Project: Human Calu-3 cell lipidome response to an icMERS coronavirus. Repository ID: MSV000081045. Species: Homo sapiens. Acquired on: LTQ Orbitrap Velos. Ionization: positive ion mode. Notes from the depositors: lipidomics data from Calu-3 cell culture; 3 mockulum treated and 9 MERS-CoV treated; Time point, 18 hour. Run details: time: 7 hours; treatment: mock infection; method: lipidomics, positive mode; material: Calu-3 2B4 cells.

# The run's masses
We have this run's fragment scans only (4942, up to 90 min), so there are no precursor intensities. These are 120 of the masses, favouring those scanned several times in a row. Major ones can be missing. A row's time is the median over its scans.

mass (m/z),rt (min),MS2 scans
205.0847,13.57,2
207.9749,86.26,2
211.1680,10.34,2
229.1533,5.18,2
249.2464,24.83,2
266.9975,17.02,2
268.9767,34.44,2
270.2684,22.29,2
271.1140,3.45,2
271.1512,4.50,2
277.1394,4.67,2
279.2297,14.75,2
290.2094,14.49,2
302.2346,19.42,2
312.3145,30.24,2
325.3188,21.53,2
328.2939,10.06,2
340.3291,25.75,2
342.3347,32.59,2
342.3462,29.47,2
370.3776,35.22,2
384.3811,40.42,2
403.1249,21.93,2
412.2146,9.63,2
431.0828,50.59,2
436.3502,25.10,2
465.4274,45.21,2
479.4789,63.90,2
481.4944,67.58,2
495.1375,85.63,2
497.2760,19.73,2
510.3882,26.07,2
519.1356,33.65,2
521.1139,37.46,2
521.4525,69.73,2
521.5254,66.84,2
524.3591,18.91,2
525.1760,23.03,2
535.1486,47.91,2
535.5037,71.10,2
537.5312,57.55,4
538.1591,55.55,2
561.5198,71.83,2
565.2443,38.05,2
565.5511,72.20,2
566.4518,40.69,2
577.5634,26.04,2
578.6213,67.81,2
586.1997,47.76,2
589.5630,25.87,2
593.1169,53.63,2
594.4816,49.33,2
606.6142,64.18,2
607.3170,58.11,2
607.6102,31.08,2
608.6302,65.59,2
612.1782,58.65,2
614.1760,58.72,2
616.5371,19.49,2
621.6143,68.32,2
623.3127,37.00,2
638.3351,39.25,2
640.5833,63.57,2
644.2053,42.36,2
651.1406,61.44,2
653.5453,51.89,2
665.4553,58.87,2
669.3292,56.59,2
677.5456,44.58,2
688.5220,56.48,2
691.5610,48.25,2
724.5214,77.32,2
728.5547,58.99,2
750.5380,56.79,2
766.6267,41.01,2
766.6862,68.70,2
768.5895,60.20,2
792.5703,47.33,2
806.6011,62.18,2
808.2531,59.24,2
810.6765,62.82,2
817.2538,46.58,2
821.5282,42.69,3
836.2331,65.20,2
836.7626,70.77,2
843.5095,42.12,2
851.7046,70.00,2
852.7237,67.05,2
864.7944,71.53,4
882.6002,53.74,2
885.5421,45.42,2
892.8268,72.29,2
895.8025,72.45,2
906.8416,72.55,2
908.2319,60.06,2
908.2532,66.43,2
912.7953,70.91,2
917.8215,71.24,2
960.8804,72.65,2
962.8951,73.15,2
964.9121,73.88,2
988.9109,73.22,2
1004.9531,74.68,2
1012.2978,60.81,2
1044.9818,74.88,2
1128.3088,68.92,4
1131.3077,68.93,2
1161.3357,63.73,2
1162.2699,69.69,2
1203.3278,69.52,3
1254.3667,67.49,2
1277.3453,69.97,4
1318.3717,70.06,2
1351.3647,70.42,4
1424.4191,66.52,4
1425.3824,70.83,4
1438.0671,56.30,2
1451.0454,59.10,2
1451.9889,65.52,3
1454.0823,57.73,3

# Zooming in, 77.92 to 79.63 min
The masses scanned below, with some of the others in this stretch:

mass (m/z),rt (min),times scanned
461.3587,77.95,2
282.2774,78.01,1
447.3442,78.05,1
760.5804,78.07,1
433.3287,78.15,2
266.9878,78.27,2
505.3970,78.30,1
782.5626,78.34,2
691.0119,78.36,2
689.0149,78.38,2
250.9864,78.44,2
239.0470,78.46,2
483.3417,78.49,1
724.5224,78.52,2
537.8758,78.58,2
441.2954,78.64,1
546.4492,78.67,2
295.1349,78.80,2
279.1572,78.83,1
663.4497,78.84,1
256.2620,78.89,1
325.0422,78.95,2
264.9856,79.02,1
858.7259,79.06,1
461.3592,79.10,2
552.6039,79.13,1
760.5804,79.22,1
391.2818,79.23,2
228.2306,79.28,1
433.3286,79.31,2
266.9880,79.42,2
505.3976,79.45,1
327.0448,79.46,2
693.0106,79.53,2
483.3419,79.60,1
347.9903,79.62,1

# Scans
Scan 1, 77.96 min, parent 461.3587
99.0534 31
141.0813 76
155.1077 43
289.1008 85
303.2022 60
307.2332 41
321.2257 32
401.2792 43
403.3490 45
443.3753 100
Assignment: Ion formula probably C29H49O4+. A better scan would help confirm this. Some main peaks are unassigned, so the spectrum may be mixed.

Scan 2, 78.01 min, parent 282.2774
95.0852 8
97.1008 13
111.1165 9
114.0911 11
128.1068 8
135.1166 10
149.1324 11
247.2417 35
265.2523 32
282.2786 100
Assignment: A weak lead: FA 18:1 amide, C18H35NO, [M+H]+. Estimated probability 0.61.
Annotated peaks:
- 95.0852 C7H11+
- 97.1008 C7H13+
- 111.1165 C8H15+
- 114.0911 C6H12NO+
- 128.1068 C7H14NO+
- 135.1166 C10H15+
- 149.1324 C11H17+
- 247.2417 C18H31+ (loss of H2O + NH3)
- 265.2523 C18H33O+ (loss of NH3)
- 282.2786 precursor

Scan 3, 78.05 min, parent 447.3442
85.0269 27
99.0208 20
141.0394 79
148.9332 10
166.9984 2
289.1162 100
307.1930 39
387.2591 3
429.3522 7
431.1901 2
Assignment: Ion formula probably C28H47O4+. A better scan would help confirm this. Some main peaks are unassigned, so the spectrum may be mixed.

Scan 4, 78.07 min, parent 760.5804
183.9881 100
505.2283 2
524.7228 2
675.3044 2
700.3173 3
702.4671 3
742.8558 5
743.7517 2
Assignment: Ion formula C42H83NO8P+; adduct and structure open. A better scan would help confirm this.

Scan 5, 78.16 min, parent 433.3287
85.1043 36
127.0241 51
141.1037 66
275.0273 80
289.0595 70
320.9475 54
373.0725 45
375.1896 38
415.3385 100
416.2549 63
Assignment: Ion formula probably C27H45O4+. A better scan would help confirm this. Some main peaks are unassigned, so the spectrum may be mixed.

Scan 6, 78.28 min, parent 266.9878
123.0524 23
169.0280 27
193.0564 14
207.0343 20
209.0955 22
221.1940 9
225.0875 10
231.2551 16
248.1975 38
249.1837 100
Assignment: Reads as inorganic or metal-containing ion. A better scan would help confirm this. Estimated probability 0.78.

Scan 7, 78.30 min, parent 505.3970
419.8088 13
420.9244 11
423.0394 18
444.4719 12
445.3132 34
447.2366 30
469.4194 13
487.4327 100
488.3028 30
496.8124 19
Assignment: Ion formula probably C30H53N2O4+. A better scan would help confirm this.

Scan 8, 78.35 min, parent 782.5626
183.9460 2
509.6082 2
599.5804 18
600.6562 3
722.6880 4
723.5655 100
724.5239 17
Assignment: [M+Na]+ of PC 34:1, C42H82NO8P. A better scan would help confirm this. Estimated probability 0.90.
Annotated peaks:
- 723.5655 C41H81NaO6P+ (loss of CHNO2)

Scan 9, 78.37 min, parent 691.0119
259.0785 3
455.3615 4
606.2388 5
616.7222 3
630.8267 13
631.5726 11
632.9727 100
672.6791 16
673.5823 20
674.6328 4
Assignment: Reads as inorganic or metal-containing ion. Estimated probability 0.65.

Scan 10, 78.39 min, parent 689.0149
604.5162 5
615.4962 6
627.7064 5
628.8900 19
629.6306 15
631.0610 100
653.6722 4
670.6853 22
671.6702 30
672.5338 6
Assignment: Reads as inorganic or metal-containing ion. A better scan would help confirm this. Estimated probability 0.78.

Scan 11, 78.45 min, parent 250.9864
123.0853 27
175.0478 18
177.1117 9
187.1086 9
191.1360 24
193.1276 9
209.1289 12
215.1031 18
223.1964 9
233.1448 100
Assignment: Reads as inorganic or metal-containing ion. A better scan would help confirm this. Estimated probability 0.78.

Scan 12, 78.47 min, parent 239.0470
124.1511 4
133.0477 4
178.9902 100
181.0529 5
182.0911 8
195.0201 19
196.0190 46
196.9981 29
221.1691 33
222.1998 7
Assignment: Reads as inorganic or metal-containing ion. A better scan would help confirm this. Estimated probability 0.78.

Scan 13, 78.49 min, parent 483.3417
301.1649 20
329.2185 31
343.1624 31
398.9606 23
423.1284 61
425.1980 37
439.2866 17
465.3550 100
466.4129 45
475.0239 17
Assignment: Ion formula probably C29H48NaO4+. This ion alone may not settle the call.

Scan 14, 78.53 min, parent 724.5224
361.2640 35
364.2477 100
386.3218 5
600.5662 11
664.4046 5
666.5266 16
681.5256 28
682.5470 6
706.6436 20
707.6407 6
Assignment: Ion formula C41H75NO7P+; adduct and structure open. Estimated probability 0.98. Likely class: Glycerophospholipids. A better scan would help confirm this.
Annotated peaks:
- 364.2477 C21H34NO4+

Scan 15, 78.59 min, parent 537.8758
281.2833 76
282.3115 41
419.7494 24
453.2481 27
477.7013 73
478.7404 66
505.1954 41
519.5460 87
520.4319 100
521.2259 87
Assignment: Reads as inorganic or metal-containing ion. A better scan would help confirm this. Estimated probability 0.78.

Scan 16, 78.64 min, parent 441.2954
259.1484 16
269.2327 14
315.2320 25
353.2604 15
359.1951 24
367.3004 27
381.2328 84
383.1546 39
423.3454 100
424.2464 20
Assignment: Ion formula probably C26H42NaO4+. This ion alone may not settle the call.

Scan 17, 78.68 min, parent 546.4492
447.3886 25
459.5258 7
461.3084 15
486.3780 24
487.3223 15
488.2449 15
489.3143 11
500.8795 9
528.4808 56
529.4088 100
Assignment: Ion formula probably C34H60NO4+. A better scan would help confirm this.

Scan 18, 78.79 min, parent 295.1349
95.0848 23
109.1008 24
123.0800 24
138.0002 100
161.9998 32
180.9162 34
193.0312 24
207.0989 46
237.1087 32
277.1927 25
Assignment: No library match. Formula: undetermined. By mass alone: 123.0800 C8H11O+, 109.1008 C8H13+, 95.0848 C7H11+.

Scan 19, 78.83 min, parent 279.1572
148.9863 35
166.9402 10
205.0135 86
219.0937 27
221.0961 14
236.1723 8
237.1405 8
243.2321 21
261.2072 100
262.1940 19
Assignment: Ion formula C16H23O4+; adduct and structure open. A better scan would help confirm this. Some main peaks are unassigned, so the spectrum may be mixed.

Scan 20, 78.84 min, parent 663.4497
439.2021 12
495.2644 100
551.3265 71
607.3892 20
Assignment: [M+H]+ of C42H63O4P; best candidate, uncertain: Tris(2,4-di-tert-butylphenyl)phosphate, CC(C)(C)c1ccc(OP(=O)(Oc2ccc(C(C)(C)C)cc2C(C)(C)C)Oc2ccc(C(C)(C)C)cc2C(C)(C)C)c(C(C)(C)C)c1. Estimated probability 0.54. Likely class: Organic phosphoric acids and derivatives.
Candidates for C42H63O4P [M+H]+, with the chance of each:
- Tris(2,4-di-tert-butylphenyl)phosphate, CC(C)(C)c1ccc(OP(=O)(Oc2ccc(C(C)(C)C)cc2C(C)(C)C)Oc2ccc(C(C)(C)C)cc2C(C)(C)C)c(C(C)(C)C)c1, p=0.54
- tris(3,5-ditert-butylphenyl) phosphate, CC(C)(C)c1cc(OP(=O)(Oc2cc(C(C)(C)C)cc(C(C)(C)C)c2)Oc2cc(C(C)(C)C)cc(C(C)(C)C)c2)cc(C(C)(C)C)c1, p=0.04
- other, p=0.42
Annotated peaks:
- 439.2021 C26H32O4P+
- 495.2644 C30H40O4P+
- 551.3265 C34H48O4P+
- 607.3892 C38H56O4P+ (loss of C4H8)

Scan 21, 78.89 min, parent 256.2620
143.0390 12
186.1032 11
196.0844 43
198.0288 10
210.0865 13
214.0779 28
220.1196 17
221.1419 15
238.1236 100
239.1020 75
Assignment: Ion formula probably C16H34NO+. Some main peaks are unassigned, so the spectrum may be mixed.

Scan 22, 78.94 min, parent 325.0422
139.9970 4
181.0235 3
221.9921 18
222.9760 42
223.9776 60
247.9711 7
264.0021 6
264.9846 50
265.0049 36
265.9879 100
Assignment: Probably not a sample metabolite as such: calcium adduct ion, CaC16H15NO2S+. Estimated probability 0.63.

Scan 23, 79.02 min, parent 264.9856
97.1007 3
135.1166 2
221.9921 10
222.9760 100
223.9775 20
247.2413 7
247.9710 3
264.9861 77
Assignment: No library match. Tentative formulas, best first: C4H11O9P2+ 0.09. Mass differences fit C2H2O to 222.9760.

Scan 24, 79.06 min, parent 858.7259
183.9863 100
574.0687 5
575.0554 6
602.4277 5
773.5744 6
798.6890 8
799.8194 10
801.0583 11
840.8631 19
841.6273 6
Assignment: Ion formula probably C50H101NO7P+. A better scan would help confirm this.

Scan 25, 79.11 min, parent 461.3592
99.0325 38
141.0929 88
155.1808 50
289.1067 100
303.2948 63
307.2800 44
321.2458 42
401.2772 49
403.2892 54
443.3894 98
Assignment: Ion formula probably C29H49O4+. Some main peaks are unassigned, so the spectrum may be mixed.

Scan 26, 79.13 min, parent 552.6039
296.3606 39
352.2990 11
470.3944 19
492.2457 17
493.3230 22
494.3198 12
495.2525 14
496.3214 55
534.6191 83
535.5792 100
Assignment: Ion formula probably C37H78NO+.

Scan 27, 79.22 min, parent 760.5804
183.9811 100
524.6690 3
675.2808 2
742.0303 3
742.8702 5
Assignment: Ion formula probably C42H83NO8P+. A better scan would help confirm this.

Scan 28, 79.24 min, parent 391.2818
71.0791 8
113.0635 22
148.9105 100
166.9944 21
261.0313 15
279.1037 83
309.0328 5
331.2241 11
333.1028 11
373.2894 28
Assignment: Ion formula probably C24H39O4+. A better scan would help confirm this. Some main peaks are unassigned, so the spectrum may be mixed.

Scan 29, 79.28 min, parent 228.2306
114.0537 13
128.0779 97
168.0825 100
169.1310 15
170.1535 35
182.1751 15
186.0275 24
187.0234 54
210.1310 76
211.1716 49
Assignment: Ion formula probably C14H30NO+. Some main peaks are unassigned, so the spectrum may be mixed.

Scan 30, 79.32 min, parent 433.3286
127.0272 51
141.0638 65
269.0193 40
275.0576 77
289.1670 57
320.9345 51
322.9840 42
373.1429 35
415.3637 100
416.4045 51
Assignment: Ion formula probably C27H45O4+. A better scan would help confirm this. Some main peaks are unassigned, so the spectrum may be mixed.

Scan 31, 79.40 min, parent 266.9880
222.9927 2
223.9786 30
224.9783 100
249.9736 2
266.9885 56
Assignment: Reads as inorganic or metal-containing ion. Estimated probability 0.80.

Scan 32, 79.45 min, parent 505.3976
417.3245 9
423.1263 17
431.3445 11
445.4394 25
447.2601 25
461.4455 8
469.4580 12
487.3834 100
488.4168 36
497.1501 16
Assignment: Ion formula probably C30H53N2O4+. A better scan would help confirm this.

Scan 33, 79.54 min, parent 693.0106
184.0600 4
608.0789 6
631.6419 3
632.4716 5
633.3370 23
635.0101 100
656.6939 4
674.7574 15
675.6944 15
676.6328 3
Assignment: Reads as inorganic or metal-containing ion. A better scan would help confirm this. Estimated probability 0.78.

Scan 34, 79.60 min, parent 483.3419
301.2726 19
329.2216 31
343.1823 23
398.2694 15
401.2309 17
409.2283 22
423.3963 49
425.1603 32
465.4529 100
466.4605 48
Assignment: Ion formula C29H48NaO4+; adduct and structure open. A better scan would help confirm this.

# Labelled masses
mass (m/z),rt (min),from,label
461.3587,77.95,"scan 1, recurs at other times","tentatively C29H49O4+ (the spectrum may be mixed) (perhaps background, or a peak's tail)"
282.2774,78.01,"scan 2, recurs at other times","tentatively FA 18:1 amide, C18H35NO [M+H]+, usually a lab contaminant (perhaps background, or a peak's tail)"
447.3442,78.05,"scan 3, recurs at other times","tentatively C28H47O4+ (the spectrum may be mixed) (perhaps background, or a peak's tail)"
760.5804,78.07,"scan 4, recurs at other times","probably C42H83NO8P+ (perhaps background, or a peak's tail)"
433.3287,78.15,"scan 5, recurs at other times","tentatively C27H45O4+ (the spectrum may be mixed) (perhaps background, or a peak's tail)"
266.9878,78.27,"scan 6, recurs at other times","probably an inorganic or metal-containing ion (perhaps background, or a peak's tail)"
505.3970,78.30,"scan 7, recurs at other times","tentatively C30H53N2O4+ (perhaps background, or a peak's tail)"
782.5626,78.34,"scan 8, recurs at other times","likely PC 34:1, C42H82NO8P [M+Na]+ (perhaps background, or a peak's tail)"
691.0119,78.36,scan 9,probably an inorganic or metal-containing ion
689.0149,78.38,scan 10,probably an inorganic or metal-containing ion
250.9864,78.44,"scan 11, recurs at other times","probably an inorganic or metal-containing ion (perhaps background, or a peak's tail)"
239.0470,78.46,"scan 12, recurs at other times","probably an inorganic or metal-containing ion (perhaps background, or a peak's tail)"
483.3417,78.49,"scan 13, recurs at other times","tentatively C29H48NaO4+ (perhaps background, or a peak's tail)"
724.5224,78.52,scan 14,probably C41H75NO7P+
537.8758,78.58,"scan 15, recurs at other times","probably an inorganic or metal-containing ion (perhaps background, or a peak's tail)"
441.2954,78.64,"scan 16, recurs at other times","tentatively C26H42NaO4+ (perhaps background, or a peak's tail)"
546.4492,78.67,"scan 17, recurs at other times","tentatively C34H60NO4+ (perhaps background, or a peak's tail)"
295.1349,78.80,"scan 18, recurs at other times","unassigned (perhaps background, or a peak's tail)"
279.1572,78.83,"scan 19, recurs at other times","probably C16H23O4+ (the spectrum may be mixed) (perhaps background, or a peak's tail)"
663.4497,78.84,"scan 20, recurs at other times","tentatively Tris(2,4-di-tert-butylphenyl)phosphate, C42H63O4P [M+H]+, usually a lab contaminant (perhaps background, or a peak's tail)"
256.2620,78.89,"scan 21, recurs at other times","tentatively C16H34NO+ (the spectrum may be mixed) (perhaps background, or a peak's tail)"
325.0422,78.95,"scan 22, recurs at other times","probably a calcium adduct ion (perhaps background, or a peak's tail)"
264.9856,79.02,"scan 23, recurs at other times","unassigned (perhaps background, or a peak's tail)"
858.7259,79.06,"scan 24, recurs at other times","tentatively C50H101NO7P+ (perhaps background, or a peak's tail)"
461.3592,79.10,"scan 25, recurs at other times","tentatively C29H49O4+ (the spectrum may be mixed) (perhaps background, or a peak's tail)"
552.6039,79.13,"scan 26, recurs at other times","tentatively C37H78NO+ (perhaps background, or a peak's tail)"
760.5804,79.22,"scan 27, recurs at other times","tentatively C42H83NO8P+ (perhaps background, or a peak's tail)"
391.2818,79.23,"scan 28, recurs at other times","tentatively C24H39O4+ (the spectrum may be mixed) (perhaps background, or a peak's tail)"
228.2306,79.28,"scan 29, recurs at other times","tentatively C14H30NO+ (the spectrum may be mixed) (perhaps background, or a peak's tail)"
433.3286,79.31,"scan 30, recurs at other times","tentatively C27H45O4+ (the spectrum may be mixed) (perhaps background, or a peak's tail)"
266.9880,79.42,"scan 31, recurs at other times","probably an inorganic or metal-containing ion (perhaps background, or a peak's tail)"
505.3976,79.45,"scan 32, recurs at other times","tentatively C30H53N2O4+ (perhaps background, or a peak's tail)"
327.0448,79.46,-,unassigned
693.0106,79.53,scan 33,probably an inorganic or metal-containing ion
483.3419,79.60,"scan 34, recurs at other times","probably C29H48NaO4+ (perhaps background, or a peak's tail)"
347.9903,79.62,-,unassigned